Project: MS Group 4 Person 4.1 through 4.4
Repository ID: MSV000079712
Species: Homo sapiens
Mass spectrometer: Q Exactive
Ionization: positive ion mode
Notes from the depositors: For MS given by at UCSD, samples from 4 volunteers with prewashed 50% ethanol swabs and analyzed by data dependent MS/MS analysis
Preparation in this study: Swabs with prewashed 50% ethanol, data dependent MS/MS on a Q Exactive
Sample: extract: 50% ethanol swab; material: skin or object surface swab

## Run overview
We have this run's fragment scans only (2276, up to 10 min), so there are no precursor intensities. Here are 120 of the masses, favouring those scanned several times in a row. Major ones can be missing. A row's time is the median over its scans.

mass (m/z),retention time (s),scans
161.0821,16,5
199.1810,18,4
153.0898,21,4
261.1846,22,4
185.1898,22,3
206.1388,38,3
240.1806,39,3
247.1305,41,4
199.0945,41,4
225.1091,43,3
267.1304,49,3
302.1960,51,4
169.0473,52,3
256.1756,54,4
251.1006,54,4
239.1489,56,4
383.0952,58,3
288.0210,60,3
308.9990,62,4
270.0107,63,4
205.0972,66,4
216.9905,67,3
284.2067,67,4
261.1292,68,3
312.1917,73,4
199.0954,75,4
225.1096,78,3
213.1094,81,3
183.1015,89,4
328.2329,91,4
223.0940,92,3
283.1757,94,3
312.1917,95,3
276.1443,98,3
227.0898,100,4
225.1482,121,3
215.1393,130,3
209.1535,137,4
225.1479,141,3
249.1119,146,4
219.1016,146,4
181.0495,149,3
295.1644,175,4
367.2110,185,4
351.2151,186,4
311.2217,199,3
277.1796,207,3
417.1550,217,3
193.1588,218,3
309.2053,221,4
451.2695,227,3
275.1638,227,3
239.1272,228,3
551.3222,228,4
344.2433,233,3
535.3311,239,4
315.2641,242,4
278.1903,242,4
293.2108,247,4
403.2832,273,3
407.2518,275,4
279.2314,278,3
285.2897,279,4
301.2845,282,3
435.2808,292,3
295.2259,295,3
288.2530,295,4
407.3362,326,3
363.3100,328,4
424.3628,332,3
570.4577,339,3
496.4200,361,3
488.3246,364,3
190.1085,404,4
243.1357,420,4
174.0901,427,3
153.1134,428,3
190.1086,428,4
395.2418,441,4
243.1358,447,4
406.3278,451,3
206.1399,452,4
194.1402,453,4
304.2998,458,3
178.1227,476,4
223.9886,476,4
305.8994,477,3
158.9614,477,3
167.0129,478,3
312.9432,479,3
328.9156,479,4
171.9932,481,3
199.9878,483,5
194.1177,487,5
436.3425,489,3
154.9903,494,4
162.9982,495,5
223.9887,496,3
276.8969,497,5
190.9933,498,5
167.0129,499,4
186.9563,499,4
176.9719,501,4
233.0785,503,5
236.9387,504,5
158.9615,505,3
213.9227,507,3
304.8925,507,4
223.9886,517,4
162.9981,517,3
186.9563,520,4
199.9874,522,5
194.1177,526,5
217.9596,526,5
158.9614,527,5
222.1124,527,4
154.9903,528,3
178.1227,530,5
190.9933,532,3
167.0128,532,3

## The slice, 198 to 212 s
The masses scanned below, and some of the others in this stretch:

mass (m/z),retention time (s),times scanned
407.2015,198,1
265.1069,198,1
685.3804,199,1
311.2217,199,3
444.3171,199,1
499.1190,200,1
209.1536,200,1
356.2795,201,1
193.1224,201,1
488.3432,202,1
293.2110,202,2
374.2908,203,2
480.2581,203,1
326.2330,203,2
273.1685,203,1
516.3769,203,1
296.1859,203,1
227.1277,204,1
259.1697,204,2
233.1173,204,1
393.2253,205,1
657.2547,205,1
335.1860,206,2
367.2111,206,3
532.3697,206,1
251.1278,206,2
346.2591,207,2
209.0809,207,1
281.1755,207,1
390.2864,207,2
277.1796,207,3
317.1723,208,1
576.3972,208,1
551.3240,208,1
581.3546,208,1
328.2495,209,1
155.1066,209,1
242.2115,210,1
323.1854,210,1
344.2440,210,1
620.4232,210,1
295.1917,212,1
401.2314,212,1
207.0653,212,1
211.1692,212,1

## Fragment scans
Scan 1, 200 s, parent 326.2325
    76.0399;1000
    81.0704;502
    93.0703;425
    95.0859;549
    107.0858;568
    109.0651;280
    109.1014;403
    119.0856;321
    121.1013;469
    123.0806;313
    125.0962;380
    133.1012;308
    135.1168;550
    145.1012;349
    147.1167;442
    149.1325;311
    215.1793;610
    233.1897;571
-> A weak lead: FA 16:2;O amide of glycine, C18H31NO4, [M+H]+. Estimated probability 0.69.
Assigned peaks: 233.1897 C16H25O+; 215.1793 C16H23+; 149.1325 C11H17+; 147.1167 C11H15+; 145.1012 C11H13+; 135.1168 C10H15+; 133.1012 C10H13+; 125.0962 C8H13O+; 123.0806 C8H11O+; 121.1013 C9H13+; 119.0856 C9H11+; 109.1014 C8H13+; 109.0651 C7H9O+; 107.0858 C8H11+; 95.0859 C7H11+; 93.0703 C7H9+; 81.0704 C6H9+; 76.0399 C2H6NO2+

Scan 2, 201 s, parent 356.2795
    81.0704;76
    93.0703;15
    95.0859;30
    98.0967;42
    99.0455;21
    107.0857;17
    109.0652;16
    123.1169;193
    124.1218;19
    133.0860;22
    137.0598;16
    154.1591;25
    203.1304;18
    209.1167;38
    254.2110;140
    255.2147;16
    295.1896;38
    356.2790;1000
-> Best ion formula, uncertain: C20H38NO4+. This ion alone may not settle the call. Estimated probability 0.85.
Assigned peaks: 356.2790 C20H38NO4+ precursor; 254.2110 C15H28NO2+; 154.1591 C10H20N+; 137.0598 C8H9O2+; 123.1169 C9H15+; 109.0652 C7H9O+; 107.0857 C8H11+; 98.0967 C6H12N+; 95.0859 C7H11+; 93.0703 C7H9+; 81.0704 C6H9+

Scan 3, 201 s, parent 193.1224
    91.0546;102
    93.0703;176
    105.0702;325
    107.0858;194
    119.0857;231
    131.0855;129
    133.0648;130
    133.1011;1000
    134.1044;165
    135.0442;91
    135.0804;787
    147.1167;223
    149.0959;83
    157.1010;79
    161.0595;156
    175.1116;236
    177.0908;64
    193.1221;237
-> The ion is C12H17O2+. Estimated probability 1.00.
Assigned peaks: 193.1221 C12H17O2+ precursor; 177.0908 C11H13O2+; 175.1116 C12H15O+; 157.1010 C12H13+; 149.0959 C10H13O+; 147.1167 C11H15+; 135.0804 C9H11O+; 135.0442 C8H7O2+; 133.1011 C10H13+; 133.0648 C9H9O+; 131.0855 C10H11+; 119.0857 C9H11+; 107.0858 C8H11+; 105.0702 C8H9+; 93.0703 C7H9+; 91.0546 C7H7+

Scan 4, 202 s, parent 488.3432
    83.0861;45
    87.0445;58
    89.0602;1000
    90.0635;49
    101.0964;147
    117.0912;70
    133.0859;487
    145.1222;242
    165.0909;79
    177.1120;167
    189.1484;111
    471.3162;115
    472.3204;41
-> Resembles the [M+NH4]+ spectrum of undecaethylene glycol (OCCOCCOCCOCCOCCOCCOCCOCCOCCOCCOCCO, m/z 520.3328); the precursor differs by -O2. Likely C22H46O10, observed as [M+NH4]+. The formula is firmer than the structure.
Assigned peaks: 471.3162 C22H47O10+; 189.1484 C10H21O3+; 177.1120 C8H17O4+; 145.1222 C8H17O2+; 133.0859 C6H13O3+; 101.0964 C6H13O+; 89.0602 C4H9O2+; 87.0445 C4H7O2+

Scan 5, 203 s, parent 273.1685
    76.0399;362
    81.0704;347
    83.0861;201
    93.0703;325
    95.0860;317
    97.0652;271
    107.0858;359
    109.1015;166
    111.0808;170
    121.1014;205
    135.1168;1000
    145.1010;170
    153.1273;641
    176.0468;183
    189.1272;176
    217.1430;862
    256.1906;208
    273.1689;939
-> Low-mass fragments fit 145.1010 C11H13+, 135.1168 C10H15+, 121.1014 C9H13+, 111.0808 C7H11O+, 109.1015 C8H13+, 107.0858 C8H11+, 97.0652 C6H9O+, 95.0860 C7H11+, 93.0703 C7H9+, 83.0861 C6H11+, 81.0704 C6H9+. Formula: undetermined. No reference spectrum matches.

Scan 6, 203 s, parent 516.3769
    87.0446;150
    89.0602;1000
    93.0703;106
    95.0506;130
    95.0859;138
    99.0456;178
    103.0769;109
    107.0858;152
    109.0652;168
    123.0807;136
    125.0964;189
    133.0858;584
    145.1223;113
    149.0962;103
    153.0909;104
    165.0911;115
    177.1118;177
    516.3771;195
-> Best ion formula, uncertain: C24H54NO10+. Estimated probability 0.79.
Assigned peaks: 516.3771 C24H54NO10+ precursor; 177.1118 C8H17O4+; 165.0911 C10H13O2+; 153.0909 C9H13O2+; 149.0962 C10H13O+; 145.1223 C8H17O2+; 133.0858 C6H13O3+; 125.0964 C8H13O+; 123.0807 C8H11O+; 109.0652 C7H9O+; 107.0858 C8H11+; 95.0859 C7H11+; 93.0703 C7H9+; 89.0602 C4H9O2+; 87.0446 C4H7O2+
Possible structures for C24H50O10 [M+NH4]+ (probability): CCCCCCOCCOCCOCCOCCOCCOCCOCCOCCOCCO, p=0.23; CCC(C)CCOCCOCCOCCOCCOCCOCCOCCOCCOCCO (in silico), p=0.03; other, p=0.74

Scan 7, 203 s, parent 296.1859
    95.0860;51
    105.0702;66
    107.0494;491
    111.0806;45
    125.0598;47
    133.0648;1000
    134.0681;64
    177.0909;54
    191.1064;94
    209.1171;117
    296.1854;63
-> Best ion formula, uncertain: C16H26NO4+. Estimated probability 0.77.
Assigned peaks: 296.1854 C16H26NO4+ precursor; 209.1171 C12H17O3+; 191.1064 C12H15O2+; 177.0909 C11H13O2+; 133.0648 C9H9O+; 125.0598 C7H9O2+; 111.0806 C7H11O+; 107.0494 C7H7O+; 105.0702 C8H9+; 95.0860 C7H11+

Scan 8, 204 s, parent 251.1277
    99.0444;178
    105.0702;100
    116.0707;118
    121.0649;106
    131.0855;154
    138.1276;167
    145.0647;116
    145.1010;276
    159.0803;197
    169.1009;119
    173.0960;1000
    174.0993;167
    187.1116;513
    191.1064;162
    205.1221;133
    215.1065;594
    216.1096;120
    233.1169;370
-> Likely formula C14H18O4 ([M+H]+, ion C14H19O4+). Estimated probability 0.89.
Assigned peaks: 233.1169 C14H17O3+; 215.1065 C14H15O2+; 205.1221 C13H17O2+; 191.1064 C12H15O2+; 187.1116 C13H15O+; 173.0960 C12H13O+; 169.1009 C13H13+; 159.0803 C11H11O+; 145.1010 C11H13+; 145.0647 C10H9O+; 131.0855 C10H11+; 121.0649 C8H9O+; 105.0702 C8H9+; 99.0444 C5H7O2+

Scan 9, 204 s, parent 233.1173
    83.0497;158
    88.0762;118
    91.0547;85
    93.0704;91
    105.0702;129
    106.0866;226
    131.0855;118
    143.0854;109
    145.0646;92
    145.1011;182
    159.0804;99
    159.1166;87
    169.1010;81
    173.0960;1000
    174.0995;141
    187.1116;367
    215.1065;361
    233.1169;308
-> Comes out with scan 8, and the two masses fit one molecule, C14H18O4, as [M+H]+ there and [M+H-H2O]+ here. The ion is then C14H17O3+.
Assigned peaks: 233.1169 C14H17O3+ precursor; 215.1065 C14H15O2+; 187.1116 C13H15O+; 173.0960 C12H13O+; 169.1010 C13H13+; 159.1166 C12H15+; 159.0804 C11H11O+; 145.1011 C11H13+; 145.0646 C10H9O+; 143.0854 C11H11+; 131.0855 C10H11+; 105.0702 C8H9+; 93.0704 C7H9+; 91.0547 C7H7+; 83.0497 C5H7O+

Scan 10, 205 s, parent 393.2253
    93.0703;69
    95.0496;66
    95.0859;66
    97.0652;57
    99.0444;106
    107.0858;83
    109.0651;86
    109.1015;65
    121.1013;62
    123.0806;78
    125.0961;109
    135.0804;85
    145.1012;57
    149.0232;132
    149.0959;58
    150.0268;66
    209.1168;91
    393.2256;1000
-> Best ion formula, uncertain: C22H33O6+. The call may need more than this one scan. Estimated probability 0.60.
Assigned peaks: 393.2256 C22H33O6+ precursor; 209.1168 C12H17O3+; 149.0959 C10H13O+; 149.0232 C8H5O3+; 145.1012 C11H13+; 135.0804 C9H11O+; 125.0961 C8H13O+; 123.0806 C8H11O+; 121.1013 C9H13+; 109.1015 C8H13+; 109.0651 C7H9O+; 107.0858 C8H11+; 99.0444 C5H7O2+; 97.0652 C6H9O+; 95.0859 C7H11+; 95.0496 C6H7O+; 93.0703 C7H9+

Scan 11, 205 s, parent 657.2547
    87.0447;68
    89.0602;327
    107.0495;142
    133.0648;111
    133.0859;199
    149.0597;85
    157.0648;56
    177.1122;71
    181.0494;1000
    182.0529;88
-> The ion is C34H41O13+. Estimated probability 1.00. Likely class: Tannins.
Assigned peaks: 181.0494 C9H9O4+; 177.1122 C8H17O4+; 157.0648 C11H9O+; 149.0597 C9H9O2+; 133.0859 C6H13O3+; 133.0648 C9H9O+; 107.0495 C7H7O+; 89.0602 C4H9O2+; 87.0447 C4H7O2+

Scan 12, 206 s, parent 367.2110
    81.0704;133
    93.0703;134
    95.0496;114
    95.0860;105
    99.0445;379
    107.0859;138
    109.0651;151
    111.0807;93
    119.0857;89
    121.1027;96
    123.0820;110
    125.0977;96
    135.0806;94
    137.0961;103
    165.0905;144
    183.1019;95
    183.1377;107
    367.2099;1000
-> Likely formula C20H30O6 ([M+H]+, ion C20H31O6+). A better scan would help confirm this. Estimated probability 0.77.
Assigned peaks: 367.2099 C20H31O6+ precursor; 183.1377 C11H19O2+; 183.1019 C10H15O3+; 165.0905 C10H13O2+; 137.0961 C9H13O+; 135.0806 C9H11O+; 119.0857 C9H11+; 111.0807 C7H11O+; 109.0651 C7H9O+; 107.0859 C8H11+; 99.0445 C5H7O2+; 95.0860 C7H11+; 95.0496 C6H7O+; 93.0703 C7H9+; 81.0704 C6H9+

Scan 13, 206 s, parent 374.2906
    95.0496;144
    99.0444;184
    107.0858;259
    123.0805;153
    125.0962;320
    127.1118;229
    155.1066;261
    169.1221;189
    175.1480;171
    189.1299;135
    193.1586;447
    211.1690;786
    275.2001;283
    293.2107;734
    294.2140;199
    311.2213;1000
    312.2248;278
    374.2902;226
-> Best ion formula, uncertain: C20H40NO5+. A better scan would help confirm this. Estimated probability 0.73.
Assigned peaks: 374.2902 C20H40NO5+ precursor; 311.2213 C18H31O4+; 293.2107 C18H29O3+; 275.2001 C18H27O2+; 211.1690 C13H23O2+; 193.1586 C13H21O+; 175.1480 C13H19+; 169.1221 C10H17O2+; 155.1066 C9H15O2+; 127.1118 C8H15O+; 125.0962 C8H13O+; 123.0805 C8H11O+; 107.0858 C8H11+; 99.0444 C5H7O2+; 95.0496 C6H7O+

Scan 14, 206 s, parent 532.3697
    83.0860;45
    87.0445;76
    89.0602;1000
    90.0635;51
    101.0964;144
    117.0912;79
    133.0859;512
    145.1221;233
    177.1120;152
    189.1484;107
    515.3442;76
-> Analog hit: dodecaethylene glycol | OCCOCCOCCOCCOCCOCCOCCOCCOCCOCCOCCOCCO | [M+NH4]+ | delta -31.9898 | -O2. Likely C24H50O11, observed as [M+NH4]+. The link is tentative.
Assigned peaks: 515.3442 C24H51O11+; 189.1484 C10H21O3+; 177.1120 C8H17O4+; 145.1221 C8H17O2+; 133.0859 C6H13O3+; 117.0912 C6H13O2+; 101.0964 C6H13O+; 89.0602 C4H9O2+; 87.0445 C4H7O2+

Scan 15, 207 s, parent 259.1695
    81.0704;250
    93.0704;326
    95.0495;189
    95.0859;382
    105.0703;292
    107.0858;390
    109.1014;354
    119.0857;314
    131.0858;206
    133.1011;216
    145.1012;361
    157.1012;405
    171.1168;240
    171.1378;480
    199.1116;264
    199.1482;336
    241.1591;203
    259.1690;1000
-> Best ion formula, uncertain: C17H23O2+. Estimated probability 0.80.
Assigned peaks: 259.1690 C17H23O2+ precursor; 241.1591 C17H21O+; 199.1482 C15H19+; 199.1116 C14H15O+; 171.1378 C10H19O2+; 171.1168 C13H15+; 157.1012 C12H13+; 145.1012 C11H13+; 133.1011 C10H13+; 131.0858 C10H11+; 119.0857 C9H11+; 109.1014 C8H13+; 107.0858 C8H11+; 105.0703 C8H9+; 95.0859 C7H11+; 95.0495 C6H7O+; 93.0704 C7H9+; 81.0704 C6H9+

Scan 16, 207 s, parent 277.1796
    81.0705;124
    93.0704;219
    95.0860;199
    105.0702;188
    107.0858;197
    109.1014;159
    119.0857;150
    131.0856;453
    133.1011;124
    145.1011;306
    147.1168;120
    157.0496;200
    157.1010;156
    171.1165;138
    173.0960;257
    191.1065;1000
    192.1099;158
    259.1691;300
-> Level 3: related to the [M+H-2H2O]+ ion of Dihydroartemisinin, CC1CCC2C(C)C(O)OC3OC4(C)CCC1C32OO4, with +C2H4 (+28.0313 Da). That gives C17H25O3+. The scaffold is a hypothesis.
Assigned peaks: 259.1691 C17H23O2+; 191.1065 C12H15O2+; 173.0960 C12H13O+; 171.1165 C13H15+; 157.1010 C12H13+; 147.1168 C11H15+; 145.1011 C11H13+; 133.1011 C10H13+; 131.0856 C10H11+; 119.0857 C9H11+; 109.1014 C8H13+; 107.0858 C8H11+; 105.0702 C8H9+; 95.0860 C7H11+; 93.0704 C7H9+; 81.0705 C6H9+

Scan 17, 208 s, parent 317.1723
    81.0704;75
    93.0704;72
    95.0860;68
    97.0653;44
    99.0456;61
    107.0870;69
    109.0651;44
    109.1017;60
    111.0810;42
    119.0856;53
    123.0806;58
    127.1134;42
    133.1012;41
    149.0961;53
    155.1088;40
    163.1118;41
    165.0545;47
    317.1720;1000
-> Likely formula C17H26O4 ([M+Na]+, ion C17H26NaO4+). Estimated probability 0.73.
Assigned peaks: 317.1720 C17H26NaO4+ precursor; 165.0545 C9H9O3+; 163.1118 C11H15O+; 149.0961 C10H13O+; 133.1012 C10H13+; 123.0806 C8H11O+; 119.0856 C9H11+; 111.0810 C7H11O+; 109.1017 C8H13+; 109.0651 C7H9O+; 97.0653 C6H9O+; 95.0860 C7H11+; 93.0704 C7H9+; 81.0704 C6H9+

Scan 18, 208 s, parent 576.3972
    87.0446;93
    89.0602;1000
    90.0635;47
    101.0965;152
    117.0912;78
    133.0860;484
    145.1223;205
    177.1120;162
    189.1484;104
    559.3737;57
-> Tentatively CCCCOCCOCCOCCOCCOCCOCCOCCOCCOCCOCCOCCO (C26H54O12, [M+NH4]+). Estimated probability 0.66. Likely class: Organooxygen compounds.
Assigned peaks: 189.1484 C10H21O3+; 177.1120 C8H17O4+; 145.1223 C8H17O2+; 133.0860 C6H13O3+; 117.0912 C6H13O2+; 101.0965 C6H13O+; 89.0602 C4H9O2+; 87.0446 C4H7O2+
Possible structures for C26H54O12 [M+NH4]+ (probability): CCCCOCCOCCOCCOCCOCCOCCOCCOCCOCCOCCOCCO, p=0.66; other, p=0.34

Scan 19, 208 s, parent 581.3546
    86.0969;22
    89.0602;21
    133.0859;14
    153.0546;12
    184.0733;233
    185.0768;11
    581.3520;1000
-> Appears at about the same time as scan 18, and the two masses fit one molecule, C26H54O12, as [M+NH4]+ there and [M+Na]+ here. Going by this scan only: Low-mass fragments fit 133.0859 C6H13O3+, 89.0602 C4H9O2+, 86.0969 C5H12N+. Formula: undetermined. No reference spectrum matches.

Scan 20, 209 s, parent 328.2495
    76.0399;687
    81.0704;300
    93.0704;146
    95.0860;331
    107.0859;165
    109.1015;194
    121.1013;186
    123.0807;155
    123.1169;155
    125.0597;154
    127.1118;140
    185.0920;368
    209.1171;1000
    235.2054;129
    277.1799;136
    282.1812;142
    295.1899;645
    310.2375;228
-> Best ion formula, uncertain: C18H34NO4+. Estimated probability 0.80. Likely class: Carboxylic acids and derivatives.
Assigned peaks: 310.2375 C18H32NO3+; 235.2054 C16H27O+; 127.1118 C8H15O+; 125.0597 C7H9O2+; 123.1169 C9H15+; 123.0807 C8H11O+; 121.1013 C9H13+; 109.1015 C8H13+; 107.0859 C8H11+; 95.0860 C7H11+; 93.0704 C7H9+; 81.0704 C6H9+; 76.0399 C2H6NO2+

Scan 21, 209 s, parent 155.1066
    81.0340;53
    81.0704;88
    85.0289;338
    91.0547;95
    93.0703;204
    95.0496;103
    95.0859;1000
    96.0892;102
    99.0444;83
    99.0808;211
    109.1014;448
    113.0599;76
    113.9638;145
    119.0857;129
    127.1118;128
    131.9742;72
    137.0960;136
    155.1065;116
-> The ion is C9H15O2+. Estimated probability 1.00.
Assigned peaks: 155.1065 C9H15O2+ precursor; 137.0960 C9H13O+; 127.1118 C8H15O+; 119.0857 C9H11+; 113.0599 C6H9O2+; 109.1014 C8H13+; 99.0808 C6H11O+; 99.0444 C5H7O2+; 95.0859 C7H11+; 95.0496 C6H7O+; 93.0703 C7H9+; 91.0547 C7H7+; 85.0289 C4H5O2+; 81.0704 C6H9+; 81.0340 C5H5O+

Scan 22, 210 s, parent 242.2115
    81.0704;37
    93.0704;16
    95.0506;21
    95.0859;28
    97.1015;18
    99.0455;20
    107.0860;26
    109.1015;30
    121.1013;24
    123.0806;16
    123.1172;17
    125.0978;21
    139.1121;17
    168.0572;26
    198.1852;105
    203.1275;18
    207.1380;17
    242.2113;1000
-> The ion is C14H28NO2+. Estimated probability 0.94.
Assigned peaks: 242.2113 C14H28NO2+ precursor; 198.1852 C12H24NO+; 139.1121 C9H15O+; 123.1172 C9H15+; 123.0806 C8H11O+; 121.1013 C9H13+; 109.1015 C8H13+; 107.0860 C8H11+; 97.1015 C7H13+; 95.0859 C7H11+; 93.0704 C7H9+; 81.0704 C6H9+

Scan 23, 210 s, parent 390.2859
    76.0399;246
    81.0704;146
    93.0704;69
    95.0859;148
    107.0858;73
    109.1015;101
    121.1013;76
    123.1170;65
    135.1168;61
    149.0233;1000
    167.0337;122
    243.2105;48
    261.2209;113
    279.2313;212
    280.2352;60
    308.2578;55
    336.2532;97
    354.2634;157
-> Low-mass fragments fit 135.1168 C10H15+, 123.1170 C9H15+, 121.1013 C9H13+, 109.1015 C8H13+, 107.0858 C8H11+, 95.0859 C7H11+, 93.0704 C7H9+, 81.0704 C6H9+, 76.0399 C2H6NO2+. Formula: undetermined. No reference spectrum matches.

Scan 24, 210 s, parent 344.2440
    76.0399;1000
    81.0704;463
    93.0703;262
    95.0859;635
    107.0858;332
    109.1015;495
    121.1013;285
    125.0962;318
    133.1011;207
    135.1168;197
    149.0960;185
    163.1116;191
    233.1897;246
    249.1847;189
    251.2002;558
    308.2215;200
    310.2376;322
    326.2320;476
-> Likely formula C18H33NO5 ([M+H]+, ion C18H34NO5+). Estimated probability 0.96. Likely class: Carboxylic acids and derivatives.
Assigned peaks: 326.2320 C18H32NO4+; 308.2215 C18H30NO3+; 251.2002 C16H27O2+; 249.1847 C16H25O2+; 233.1897 C16H25O+; 163.1116 C11H15O+; 149.0960 C10H13O+; 135.1168 C10H15+; 133.1011 C10H13+; 125.0962 C8H13O+; 121.1013 C9H13+; 109.1015 C8H13+; 107.0858 C8H11+; 95.0859 C7H11+; 93.0703 C7H9+; 81.0704 C6H9+; 76.0399 C2H6NO2+
Possible structures for C18H33NO5 [M+H]+ (probability): O=C(O)CNC(=O)CCCCCCCCC(=O)CCCCCCO (in silico), p=0.09; 16-(carboxymethylamino)-16-oxohexadecanoic acid, O=C(O)CCCCCCCCCCCCCCC(=O)NCC(=O)O (in silico), p=0.03; other, p=0.88

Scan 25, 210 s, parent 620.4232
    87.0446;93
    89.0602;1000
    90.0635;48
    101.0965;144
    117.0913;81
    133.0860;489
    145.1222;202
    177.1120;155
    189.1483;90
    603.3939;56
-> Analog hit: dodecaethylene glycol | OCCOCCOCCOCCOCCOCCOCCOCCOCCOCCOCCOCCO | [M+NH4]+ | delta +56.0626 | +C4H8. Likely C28H58O13, observed as [M+NH4]+. The link is tentative.
Assigned peaks: 603.3939 C28H59O13+; 189.1483 C10H21O3+; 177.1120 C8H17O4+; 145.1222 C8H17O2+; 133.0860 C6H13O3+; 117.0913 C6H13O2+; 89.0602 C4H9O2+; 87.0446 C4H7O2+

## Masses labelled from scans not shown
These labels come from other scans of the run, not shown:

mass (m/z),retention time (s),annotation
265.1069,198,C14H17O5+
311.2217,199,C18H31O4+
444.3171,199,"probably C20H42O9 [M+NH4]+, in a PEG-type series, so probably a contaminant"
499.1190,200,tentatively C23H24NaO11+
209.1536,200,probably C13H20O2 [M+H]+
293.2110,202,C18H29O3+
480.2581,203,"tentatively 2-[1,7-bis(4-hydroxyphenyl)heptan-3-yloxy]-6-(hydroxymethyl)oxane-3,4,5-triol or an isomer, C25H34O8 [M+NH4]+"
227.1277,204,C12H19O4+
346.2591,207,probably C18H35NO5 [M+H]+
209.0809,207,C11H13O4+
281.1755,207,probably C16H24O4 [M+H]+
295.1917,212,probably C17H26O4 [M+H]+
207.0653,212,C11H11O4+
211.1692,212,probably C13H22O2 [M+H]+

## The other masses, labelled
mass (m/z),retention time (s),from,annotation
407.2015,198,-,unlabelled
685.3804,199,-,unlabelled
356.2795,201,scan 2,tentatively C20H38NO4+
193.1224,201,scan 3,C12H17O2+
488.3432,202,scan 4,"probably C22H46O10 [M+NH4]+, in a PEG-type series, so probably a contaminant"
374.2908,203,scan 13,tentatively C20H40NO5+
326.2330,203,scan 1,"tentatively FA 16:2;O amide of glycine, C18H31NO4 [M+H]+"
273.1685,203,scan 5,unlabelled
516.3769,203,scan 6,tentatively C24H54NO10+
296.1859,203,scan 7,tentatively C16H26NO4+
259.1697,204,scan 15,tentatively C17H23O2+
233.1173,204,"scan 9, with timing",probably [M+H-H2O]+ of the molecule that gives 251.1278 (C14H18O4)
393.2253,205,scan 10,tentatively C22H33O6+
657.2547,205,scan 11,C34H41O13+
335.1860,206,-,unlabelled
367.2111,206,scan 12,probably C20H30O6 [M+H]+
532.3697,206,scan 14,"probably C24H50O11 [M+NH4]+, in a PEG-type series, so probably a contaminant"
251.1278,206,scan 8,probably C14H18O4 [M+H]+
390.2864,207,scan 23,unlabelled
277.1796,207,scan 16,C17H25O3+
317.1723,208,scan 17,probably C17H26O4 [M+Na]+
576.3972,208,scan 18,"tentatively CCCCOCCOCCOCCOCCOCCOCCOCCOCCOCCOCCOCCO, C26H54O12 [M+NH4]+, usually a lab contaminant"
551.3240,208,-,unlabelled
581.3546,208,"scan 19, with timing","probably [M+Na]+ of the molecule that gives 576.3972 (tentatively CCCCOCCOCCOCCOCCOCCOCCOCCOCCOCCOCCOCCO), usually a lab contaminant"
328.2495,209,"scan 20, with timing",probably [M+H-H2O]+ of the molecule that gives 346.2591 (C18H35NO5)
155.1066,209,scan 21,C9H15O2+
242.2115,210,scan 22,C14H28NO2+
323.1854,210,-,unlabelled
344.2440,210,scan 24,probably C18H33NO5 [M+H]+
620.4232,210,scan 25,"probably C28H58O13 [M+NH4]+, in a PEG-type series, so probably a contaminant"
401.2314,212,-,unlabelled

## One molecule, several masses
- At 206 s, 2 masses probably come from one molecule, C14H18O4: 251.1278 [M+H]+ and 233.1173 [M+H-H2O]+.
- At 207 s, 2 masses probably come from one molecule, C18H35NO5: 346.2591 [M+H]+ and 328.2495 [M+H-H2O]+.
- At 208 s, 2 masses probably come from one molecule, tentatively CCCCOCCOCCOCCOCCOCCOCCOCCOCCOCCOCCOCCO (C26H54O12), usually a lab contaminant: 576.3972 [M+NH4]+ and 581.3546 [M+Na]+.